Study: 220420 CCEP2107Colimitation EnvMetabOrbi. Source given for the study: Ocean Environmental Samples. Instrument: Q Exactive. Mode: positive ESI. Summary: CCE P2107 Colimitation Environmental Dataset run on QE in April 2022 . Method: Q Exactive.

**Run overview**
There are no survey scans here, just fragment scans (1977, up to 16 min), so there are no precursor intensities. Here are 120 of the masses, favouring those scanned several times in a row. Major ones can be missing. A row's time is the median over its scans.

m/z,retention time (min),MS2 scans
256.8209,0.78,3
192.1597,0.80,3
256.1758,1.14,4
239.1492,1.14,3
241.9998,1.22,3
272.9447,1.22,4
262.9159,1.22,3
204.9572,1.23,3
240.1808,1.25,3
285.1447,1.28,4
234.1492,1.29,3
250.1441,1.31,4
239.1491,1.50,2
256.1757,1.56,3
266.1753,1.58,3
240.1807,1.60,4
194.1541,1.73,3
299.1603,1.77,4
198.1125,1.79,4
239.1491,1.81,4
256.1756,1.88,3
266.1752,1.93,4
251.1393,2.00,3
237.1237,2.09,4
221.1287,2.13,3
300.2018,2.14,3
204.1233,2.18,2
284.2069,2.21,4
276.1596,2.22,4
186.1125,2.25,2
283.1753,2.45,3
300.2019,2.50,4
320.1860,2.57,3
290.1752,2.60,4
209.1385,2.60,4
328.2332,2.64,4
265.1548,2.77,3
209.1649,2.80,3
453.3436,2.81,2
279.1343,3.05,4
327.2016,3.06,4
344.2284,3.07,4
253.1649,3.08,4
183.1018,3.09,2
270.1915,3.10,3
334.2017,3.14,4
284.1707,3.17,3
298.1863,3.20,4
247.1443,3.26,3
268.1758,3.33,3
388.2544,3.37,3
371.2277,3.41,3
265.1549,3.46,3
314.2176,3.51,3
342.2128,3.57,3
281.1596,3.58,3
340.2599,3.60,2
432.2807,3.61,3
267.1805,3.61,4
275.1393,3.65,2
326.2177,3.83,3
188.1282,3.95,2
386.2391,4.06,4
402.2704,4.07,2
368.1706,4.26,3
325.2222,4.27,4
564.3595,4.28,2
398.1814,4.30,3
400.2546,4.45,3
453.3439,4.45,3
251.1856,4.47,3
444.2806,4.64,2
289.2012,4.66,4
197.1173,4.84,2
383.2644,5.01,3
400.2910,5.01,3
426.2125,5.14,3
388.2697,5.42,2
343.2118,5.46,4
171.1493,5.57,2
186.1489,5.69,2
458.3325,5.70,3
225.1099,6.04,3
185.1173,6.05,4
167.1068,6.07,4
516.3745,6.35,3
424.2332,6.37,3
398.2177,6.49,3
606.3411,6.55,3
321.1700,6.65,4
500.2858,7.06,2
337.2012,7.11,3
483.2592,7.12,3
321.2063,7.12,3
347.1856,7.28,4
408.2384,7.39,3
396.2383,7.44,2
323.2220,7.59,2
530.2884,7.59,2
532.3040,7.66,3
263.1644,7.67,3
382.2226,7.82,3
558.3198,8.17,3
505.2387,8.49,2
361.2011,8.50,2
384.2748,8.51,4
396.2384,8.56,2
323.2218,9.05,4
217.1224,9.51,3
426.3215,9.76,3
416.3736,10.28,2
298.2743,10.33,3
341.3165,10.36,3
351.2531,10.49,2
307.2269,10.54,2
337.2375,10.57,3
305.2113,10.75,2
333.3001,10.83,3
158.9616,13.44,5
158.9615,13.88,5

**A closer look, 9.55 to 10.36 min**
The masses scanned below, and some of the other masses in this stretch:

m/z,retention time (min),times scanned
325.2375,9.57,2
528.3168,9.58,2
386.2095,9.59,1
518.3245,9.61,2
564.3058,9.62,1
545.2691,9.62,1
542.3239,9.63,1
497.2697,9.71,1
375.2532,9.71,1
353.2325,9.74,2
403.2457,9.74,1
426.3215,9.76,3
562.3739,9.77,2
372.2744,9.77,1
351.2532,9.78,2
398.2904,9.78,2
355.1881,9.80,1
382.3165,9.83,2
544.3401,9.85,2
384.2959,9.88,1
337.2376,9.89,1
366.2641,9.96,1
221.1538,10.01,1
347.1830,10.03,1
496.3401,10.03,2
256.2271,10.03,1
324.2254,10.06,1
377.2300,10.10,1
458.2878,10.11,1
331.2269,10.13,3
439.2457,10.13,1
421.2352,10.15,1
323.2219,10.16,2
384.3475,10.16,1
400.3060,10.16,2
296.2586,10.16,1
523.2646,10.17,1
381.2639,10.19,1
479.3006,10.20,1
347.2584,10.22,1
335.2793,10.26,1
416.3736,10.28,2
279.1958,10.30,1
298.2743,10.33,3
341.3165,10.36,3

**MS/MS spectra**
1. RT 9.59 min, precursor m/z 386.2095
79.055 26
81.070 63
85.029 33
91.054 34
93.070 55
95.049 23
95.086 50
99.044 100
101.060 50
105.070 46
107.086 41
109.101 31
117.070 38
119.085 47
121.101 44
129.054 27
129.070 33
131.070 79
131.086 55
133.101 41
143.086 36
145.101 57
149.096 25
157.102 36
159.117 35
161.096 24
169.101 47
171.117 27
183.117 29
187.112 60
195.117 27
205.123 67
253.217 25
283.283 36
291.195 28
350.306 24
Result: Ranked ion formulas (unconfirmed): C19H33NO5P+, score 0.50. Assuming C19H33NO5P+: assigned ions: 253.217 C16H29O2+, 205.123 C13H17O2+, 195.117 C15H15+, 187.112 C13H15O+, 183.117 C14H15+, 171.117 C13H15+, 169.101 C13H13+, 161.096 C11H13O+, 159.117 C12H15+, 157.102 C12H13+, 149.096 C10H13O+, 145.101 C11H13+, 143.086 C11H11+, 133.101 C10H13+, 131.086 C10H11+, 129.070 C10H9+, 121.101 C9H13+, 119.085 C9H11+, 117.070 C9H9+, 109.101 C8H13+, 107.086 C8H11+, 105.070 C8H9+, 101.060 C5H9O2+, 99.044 C5H7O2+, 95.086 C7H11+, 95.049 C6H7O+, 93.070 C7H9+, 91.054 C7H7+, 85.029 C4H5O2+, 81.070 C6H9+, 79.055 C6H7+. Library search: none.

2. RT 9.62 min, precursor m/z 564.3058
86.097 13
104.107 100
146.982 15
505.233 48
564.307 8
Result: Tentatively the lipid LPC 20:5 (C28H48NO7P, [M+Na]+).
Peaks: m/z 564.307 C28H48NNaO7P+ precursor; m/z 505.233 C25H39NaO7P+ (loss of C3H9N); m/z 146.982 C2H5NaO4P+; m/z 104.107 C5H14NO+; m/z 86.097 C5H12N+

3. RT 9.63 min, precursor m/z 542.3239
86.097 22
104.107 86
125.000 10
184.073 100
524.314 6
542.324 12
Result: Appears at about the same time as scan 2, and the two masses fit one molecule, C28H48NO7P, as [M+Na]+ there and [M+H]+ here. LPC 20:5, C28H48NO7P, [M+H]+; lysophosphatidylcholine by its class-specific fragments.
Peaks: m/z 542.324 C28H49NO7P+ precursor; m/z 524.314 C28H47NO6P+ (loss of H2O); m/z 184.073 C5H15NO4P+; m/z 125.000 C2H6O4P+; m/z 104.107 C5H14NO+; m/z 86.097 C5H12N+

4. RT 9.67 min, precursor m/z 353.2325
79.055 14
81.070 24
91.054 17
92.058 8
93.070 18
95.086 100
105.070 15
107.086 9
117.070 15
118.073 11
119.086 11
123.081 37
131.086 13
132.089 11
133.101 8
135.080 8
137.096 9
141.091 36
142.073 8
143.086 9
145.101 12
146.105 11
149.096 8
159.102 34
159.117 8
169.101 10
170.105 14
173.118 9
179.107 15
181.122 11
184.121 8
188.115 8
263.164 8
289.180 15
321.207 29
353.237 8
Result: Likely formula C20H32O5 ([M+H]+, ion C20H33O5+).
Peaks: m/z 353.237 C20H33O5+ precursor; m/z 321.207 C19H29O4+ (loss of CH4O); m/z 289.180 C18H25O3+; m/z 263.164 C16H23O3+ (loss of C4H10O2); m/z 181.122 C11H17O2+ (loss of C9H16O3); m/z 179.107 C11H15O2+ (loss of C9H18O3); m/z 173.118 C9H17O3+ (loss of C11H16O2); m/z 169.101 C13H13+; m/z 159.117 C12H15+ (loss of C8H18O5); m/z 159.102 C8H15O3+ (loss of C12H18O2); m/z 149.096 C10H13O+; m/z 145.101 C11H13+; m/z 143.086 C11H11+; m/z 141.091 C8H13O2+; m/z 137.096 C9H13O+; m/z 135.080 C9H11O+; m/z 133.101 C10H13+; m/z 131.086 C10H11+; m/z 123.081 C8H11O+; m/z 119.086 C9H11+; m/z 117.070 C9H9+; m/z 107.086 C8H11+; m/z 105.070 C8H9+; m/z 95.086 C7H11+; m/z 93.070 C7H9+; m/z 91.054 C7H7+; m/z 81.070 C6H9+; m/z 79.055 C6H7+

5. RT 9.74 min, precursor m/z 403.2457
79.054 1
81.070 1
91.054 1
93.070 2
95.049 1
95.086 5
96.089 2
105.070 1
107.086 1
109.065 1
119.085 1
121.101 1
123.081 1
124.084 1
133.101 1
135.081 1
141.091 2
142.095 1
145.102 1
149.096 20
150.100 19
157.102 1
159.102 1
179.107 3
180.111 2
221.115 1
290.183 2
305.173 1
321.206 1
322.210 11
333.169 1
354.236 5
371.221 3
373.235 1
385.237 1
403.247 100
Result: The ion is C22H36NaO5+. Another ion of the same compound would help confirm this.

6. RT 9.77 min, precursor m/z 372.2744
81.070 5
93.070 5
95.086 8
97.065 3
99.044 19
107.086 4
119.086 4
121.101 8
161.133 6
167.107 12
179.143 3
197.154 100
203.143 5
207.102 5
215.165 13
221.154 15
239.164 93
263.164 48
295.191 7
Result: Ion formula probably C20H38NO5+.
Peaks: m/z 295.191 C17H27O4+; m/z 239.164 C14H23O3+ (loss of C6H15NO2); m/z 215.165 C12H23O3+ (loss of C8H15NO2); m/z 203.143 C14H19O+; m/z 197.154 C12H21O2+ (loss of C8H17NO3); m/z 167.107 C10H15O2+; m/z 161.133 C12H17+; m/z 121.101 C9H13+; m/z 119.086 C9H11+; m/z 99.044 C5H7O2+; m/z 95.086 C7H11+; m/z 93.070 C7H9+; m/z 81.070 C6H9+

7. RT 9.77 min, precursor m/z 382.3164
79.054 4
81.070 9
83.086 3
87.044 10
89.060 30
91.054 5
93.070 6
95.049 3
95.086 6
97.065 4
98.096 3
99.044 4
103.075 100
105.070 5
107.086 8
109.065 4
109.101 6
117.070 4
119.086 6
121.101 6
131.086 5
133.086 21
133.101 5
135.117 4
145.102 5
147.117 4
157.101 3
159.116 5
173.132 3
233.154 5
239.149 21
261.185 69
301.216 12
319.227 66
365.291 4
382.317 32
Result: Likely formula C19H40O6 ([M+NH4]+, ion C19H44NO6+). This scan alone may not settle the call.
Peaks: m/z 382.317 C19H44NO6+ precursor; m/z 239.149 C10H23O6+ (loss of C9H21N); m/z 159.116 C12H15+; m/z 147.117 C11H15+; m/z 145.102 C11H13+; m/z 135.117 C10H15+; m/z 133.101 C10H13+; m/z 133.086 C6H13O3+; m/z 131.086 C10H11+; m/z 121.101 C9H13+; m/z 119.086 C9H11+; m/z 117.070 C9H9+; m/z 109.101 C8H13+; m/z 107.086 C8H11+; m/z 105.070 C8H9+; m/z 103.075 C5H11O2+; m/z 95.086 C7H11+; m/z 93.070 C7H9+; m/z 91.054 C7H7+; m/z 89.060 C4H9O2+; m/z 87.044 C4H7O2+; m/z 81.070 C6H9+

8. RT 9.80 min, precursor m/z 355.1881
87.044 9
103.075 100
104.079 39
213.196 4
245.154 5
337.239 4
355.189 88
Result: Ion formula probably C20H28NaO4+.
Peaks: m/z 355.189 C20H28NaO4+ precursor; m/z 245.154 C16H21O2+ (loss of C4H7NaO2); m/z 103.075 C5H11O2+; m/z 87.044 C4H7O2+

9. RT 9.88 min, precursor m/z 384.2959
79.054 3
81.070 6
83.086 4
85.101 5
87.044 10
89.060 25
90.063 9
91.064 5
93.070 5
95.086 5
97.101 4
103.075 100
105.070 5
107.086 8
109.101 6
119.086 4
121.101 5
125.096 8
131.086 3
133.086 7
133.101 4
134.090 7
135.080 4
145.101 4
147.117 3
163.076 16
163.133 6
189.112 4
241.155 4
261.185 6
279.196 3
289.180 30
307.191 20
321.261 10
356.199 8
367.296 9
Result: Small ions: 163.133 C8H19O3+, 133.086 C6H13O3+, 125.096 C8H13O+, 109.101 C8H13+, 107.086 C8H11+, 105.070 C8H9+, 103.075 C5H11O2+, 93.070 C7H9+, 89.060 C4H9O2+, 87.044 C4H7O2+, 81.070 C6H9+. Formula: undetermined. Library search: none.

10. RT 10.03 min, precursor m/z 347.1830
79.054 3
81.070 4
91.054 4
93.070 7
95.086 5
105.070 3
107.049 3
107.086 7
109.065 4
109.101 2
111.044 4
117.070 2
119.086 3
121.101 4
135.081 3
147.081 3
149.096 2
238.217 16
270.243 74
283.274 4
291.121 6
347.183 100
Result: Ion formula probably C18H28NaO5+. Another ion of the same compound would help confirm this.

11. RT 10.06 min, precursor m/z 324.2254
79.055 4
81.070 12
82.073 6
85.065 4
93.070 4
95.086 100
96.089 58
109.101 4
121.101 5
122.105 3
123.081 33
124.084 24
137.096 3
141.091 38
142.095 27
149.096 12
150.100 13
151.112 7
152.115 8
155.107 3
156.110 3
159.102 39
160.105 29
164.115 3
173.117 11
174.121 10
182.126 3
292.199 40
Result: Precursor loses CH4O to 292.199. Small ions: 173.117 C9H17O3+, 159.102 C8H15O3+, 141.091 C8H13O2+, 123.081 C8H11O+, 95.086 C7H11+, 81.070 C6H9+. Formula: undetermined. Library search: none.

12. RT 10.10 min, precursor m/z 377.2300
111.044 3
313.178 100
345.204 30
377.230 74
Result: Likely formula C20H34O5 ([M+Na]+, ion C20H34NaO5+).
Peaks: m/z 377.230 C20H34NaO5+ precursor; m/z 345.204 C19H30NaO4+ (loss of CH4O)

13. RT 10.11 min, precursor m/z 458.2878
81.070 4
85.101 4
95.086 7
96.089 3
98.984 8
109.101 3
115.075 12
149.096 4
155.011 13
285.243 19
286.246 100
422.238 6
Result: Small ions: 115.075 C6H11O2+, 95.086 C7H11+. Formula: undetermined. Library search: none.

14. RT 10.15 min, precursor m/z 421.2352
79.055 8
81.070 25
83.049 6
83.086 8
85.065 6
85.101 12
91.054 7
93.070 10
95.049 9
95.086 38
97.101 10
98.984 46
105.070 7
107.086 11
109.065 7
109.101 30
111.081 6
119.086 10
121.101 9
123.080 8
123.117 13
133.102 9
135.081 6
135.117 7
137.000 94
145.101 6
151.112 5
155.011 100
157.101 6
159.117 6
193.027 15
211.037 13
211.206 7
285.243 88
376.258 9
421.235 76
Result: Tentatively the lipid LPG 14:0 (C20H41O9P, [M+H-2H2O]+).
Peaks: m/z 421.235 C20H38O7P+ precursor; m/z 285.243 C17H33O3+ (loss of C3H5O4P); m/z 211.206 C14H27O+; m/z 211.037 C6H12O6P+; m/z 193.027 C6H10O5P+; m/z 159.117 C12H15+; m/z 157.101 C12H13+; m/z 155.011 C3H8O5P+; m/z 151.112 C10H15O+; m/z 145.101 C11H13+; m/z 137.000 C3H6O4P+; m/z 135.117 C10H15+; m/z 135.081 C9H11O+; m/z 133.102 C10H13+; m/z 123.117 C9H15+; m/z 123.080 C8H11O+; m/z 121.101 C9H13+; m/z 119.086 C9H11+; m/z 111.081 C7H11O+; m/z 109.101 C8H13+; m/z 109.065 C7H9O+; m/z 107.086 C8H11+; m/z 105.070 C8H9+; m/z 98.984 H4O4P+; m/z 97.101 C7H13+; m/z 95.086 C7H11+; m/z 95.049 C6H7O+; m/z 93.070 C7H9+; m/z 91.054 C7H7+; m/z 85.101 C6H13+; m/z 85.065 C5H9O+; m/z 83.086 C6H11+; m/z 83.049 C5H7O+; m/z 81.070 C6H9+; m/z 79.055 C6H7+

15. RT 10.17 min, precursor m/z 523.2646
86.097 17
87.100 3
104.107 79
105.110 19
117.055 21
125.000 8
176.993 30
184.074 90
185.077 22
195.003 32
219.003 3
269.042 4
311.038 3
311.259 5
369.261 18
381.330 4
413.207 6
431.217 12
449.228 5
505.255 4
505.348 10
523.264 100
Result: Small ions: 117.055 C5H9O3+, 104.107 C5H14NO+, 86.097 C5H12N+. Formula: undetermined. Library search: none.

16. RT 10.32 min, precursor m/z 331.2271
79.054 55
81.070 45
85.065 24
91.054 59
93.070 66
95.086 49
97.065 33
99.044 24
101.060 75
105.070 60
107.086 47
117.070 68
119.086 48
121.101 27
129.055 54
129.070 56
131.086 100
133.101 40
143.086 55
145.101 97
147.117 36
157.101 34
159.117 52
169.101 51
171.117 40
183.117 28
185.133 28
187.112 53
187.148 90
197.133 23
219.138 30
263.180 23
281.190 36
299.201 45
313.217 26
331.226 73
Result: The ion is C21H31O3+.
Peaks: m/z 331.226 C21H31O3+ precursor; m/z 313.217 C21H29O2+ (loss of H2O); m/z 299.201 C20H27O2+ (loss of CH4O); m/z 281.190 C20H25O+; m/z 263.180 C20H23+; m/z 219.138 C14H19O2+ (loss of C7H12O); m/z 197.133 C15H17+ (loss of C6H14O3); m/z 187.148 C14H19+ (loss of C7H12O3); m/z 187.112 C13H15O+ (loss of C8H16O2); m/z 185.133 C14H17+ (loss of C7H14O3); m/z 183.117 C14H15+ (loss of C7H16O3); m/z 171.117 C13H15+ (loss of C8H16O3); m/z 169.101 C13H13+ (loss of C8H18O3); m/z 159.117 C12H15+ (loss of C9H16O3); m/z 157.101 C12H13+ (loss of C9H18O3); m/z 147.117 C11H15+ (loss of C10H16O3); m/z 145.101 C11H13+ (loss of C10H18O3); m/z 143.086 C11H11+ (loss of C10H20O3); m/z 133.101 C10H13+ (loss of C11H18O3); m/z 131.086 C10H11+; m/z 129.070 C10H9+; m/z 129.055 C6H9O3+; m/z 121.101 C9H13+; m/z 119.086 C9H11+; m/z 117.070 C9H9+; m/z 107.086 C8H11+; m/z 105.070 C8H9+; m/z 101.060 C5H9O2+; m/z 99.044 C5H7O2+; m/z 97.065 C6H9O+; m/z 95.086 C7H11+; m/z 93.070 C7H9+; m/z 91.054 C7H7+; m/z 85.065 C5H9O+; m/z 81.070 C6H9+; m/z 79.054 C6H7+

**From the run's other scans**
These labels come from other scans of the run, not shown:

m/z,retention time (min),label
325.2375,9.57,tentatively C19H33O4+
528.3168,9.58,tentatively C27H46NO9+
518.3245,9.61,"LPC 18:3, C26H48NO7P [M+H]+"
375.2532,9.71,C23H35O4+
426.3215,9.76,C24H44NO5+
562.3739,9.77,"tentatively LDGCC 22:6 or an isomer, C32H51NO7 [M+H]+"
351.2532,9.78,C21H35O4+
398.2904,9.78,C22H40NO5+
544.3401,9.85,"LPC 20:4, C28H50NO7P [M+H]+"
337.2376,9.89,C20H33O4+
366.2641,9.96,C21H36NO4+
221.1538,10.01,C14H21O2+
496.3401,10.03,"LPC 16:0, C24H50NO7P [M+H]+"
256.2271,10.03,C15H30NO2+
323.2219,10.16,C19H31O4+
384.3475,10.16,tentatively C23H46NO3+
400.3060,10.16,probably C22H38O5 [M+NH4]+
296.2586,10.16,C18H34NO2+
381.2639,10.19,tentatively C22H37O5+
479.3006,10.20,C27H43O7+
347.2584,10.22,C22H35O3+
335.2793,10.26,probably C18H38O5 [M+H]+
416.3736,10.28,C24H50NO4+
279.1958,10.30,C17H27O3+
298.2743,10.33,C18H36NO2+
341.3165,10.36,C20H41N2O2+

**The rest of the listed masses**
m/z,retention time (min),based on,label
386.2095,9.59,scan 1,unknown
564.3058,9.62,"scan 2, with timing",probably [M+Na]+ of the molecule that gives 542.3239 (LPC 20:5)
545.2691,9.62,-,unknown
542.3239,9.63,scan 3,"LPC 20:5, C28H48NO7P [M+H]+"
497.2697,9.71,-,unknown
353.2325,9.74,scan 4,probably C20H32O5 [M+H]+
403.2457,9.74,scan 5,probably C22H36NaO5+
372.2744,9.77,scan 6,tentatively C20H38NO5+
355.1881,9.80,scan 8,tentatively C20H28NaO4+
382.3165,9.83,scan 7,probably C19H40O6 [M+NH4]+
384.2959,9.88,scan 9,unknown
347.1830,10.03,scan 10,tentatively C18H28NaO5+
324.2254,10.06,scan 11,unknown
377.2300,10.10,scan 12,probably C20H34O5 [M+Na]+
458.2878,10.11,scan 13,unknown
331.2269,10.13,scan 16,C21H31O3+
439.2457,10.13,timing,probably [M+H-H2O]+ of the molecule that gives 421.2352 (tentatively LPG 14:0)
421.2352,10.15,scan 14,"tentatively LPG 14:0, C20H41O9P [M+H-2H2O]+"
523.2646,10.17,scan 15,unknown

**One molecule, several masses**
- At 9.63 min, 2 masses probably come from one molecule, LPC 20:5 (C28H48NO7P): 542.3239 [M+H]+ and 564.3058 [M+Na]+.
- At 10.15 min, 2 masses probably come from one molecule, tentatively LPG 14:0 (C20H41O9P): 421.2352 [M+H-2H2O]+ and 439.2457 [M+H-H2O]+.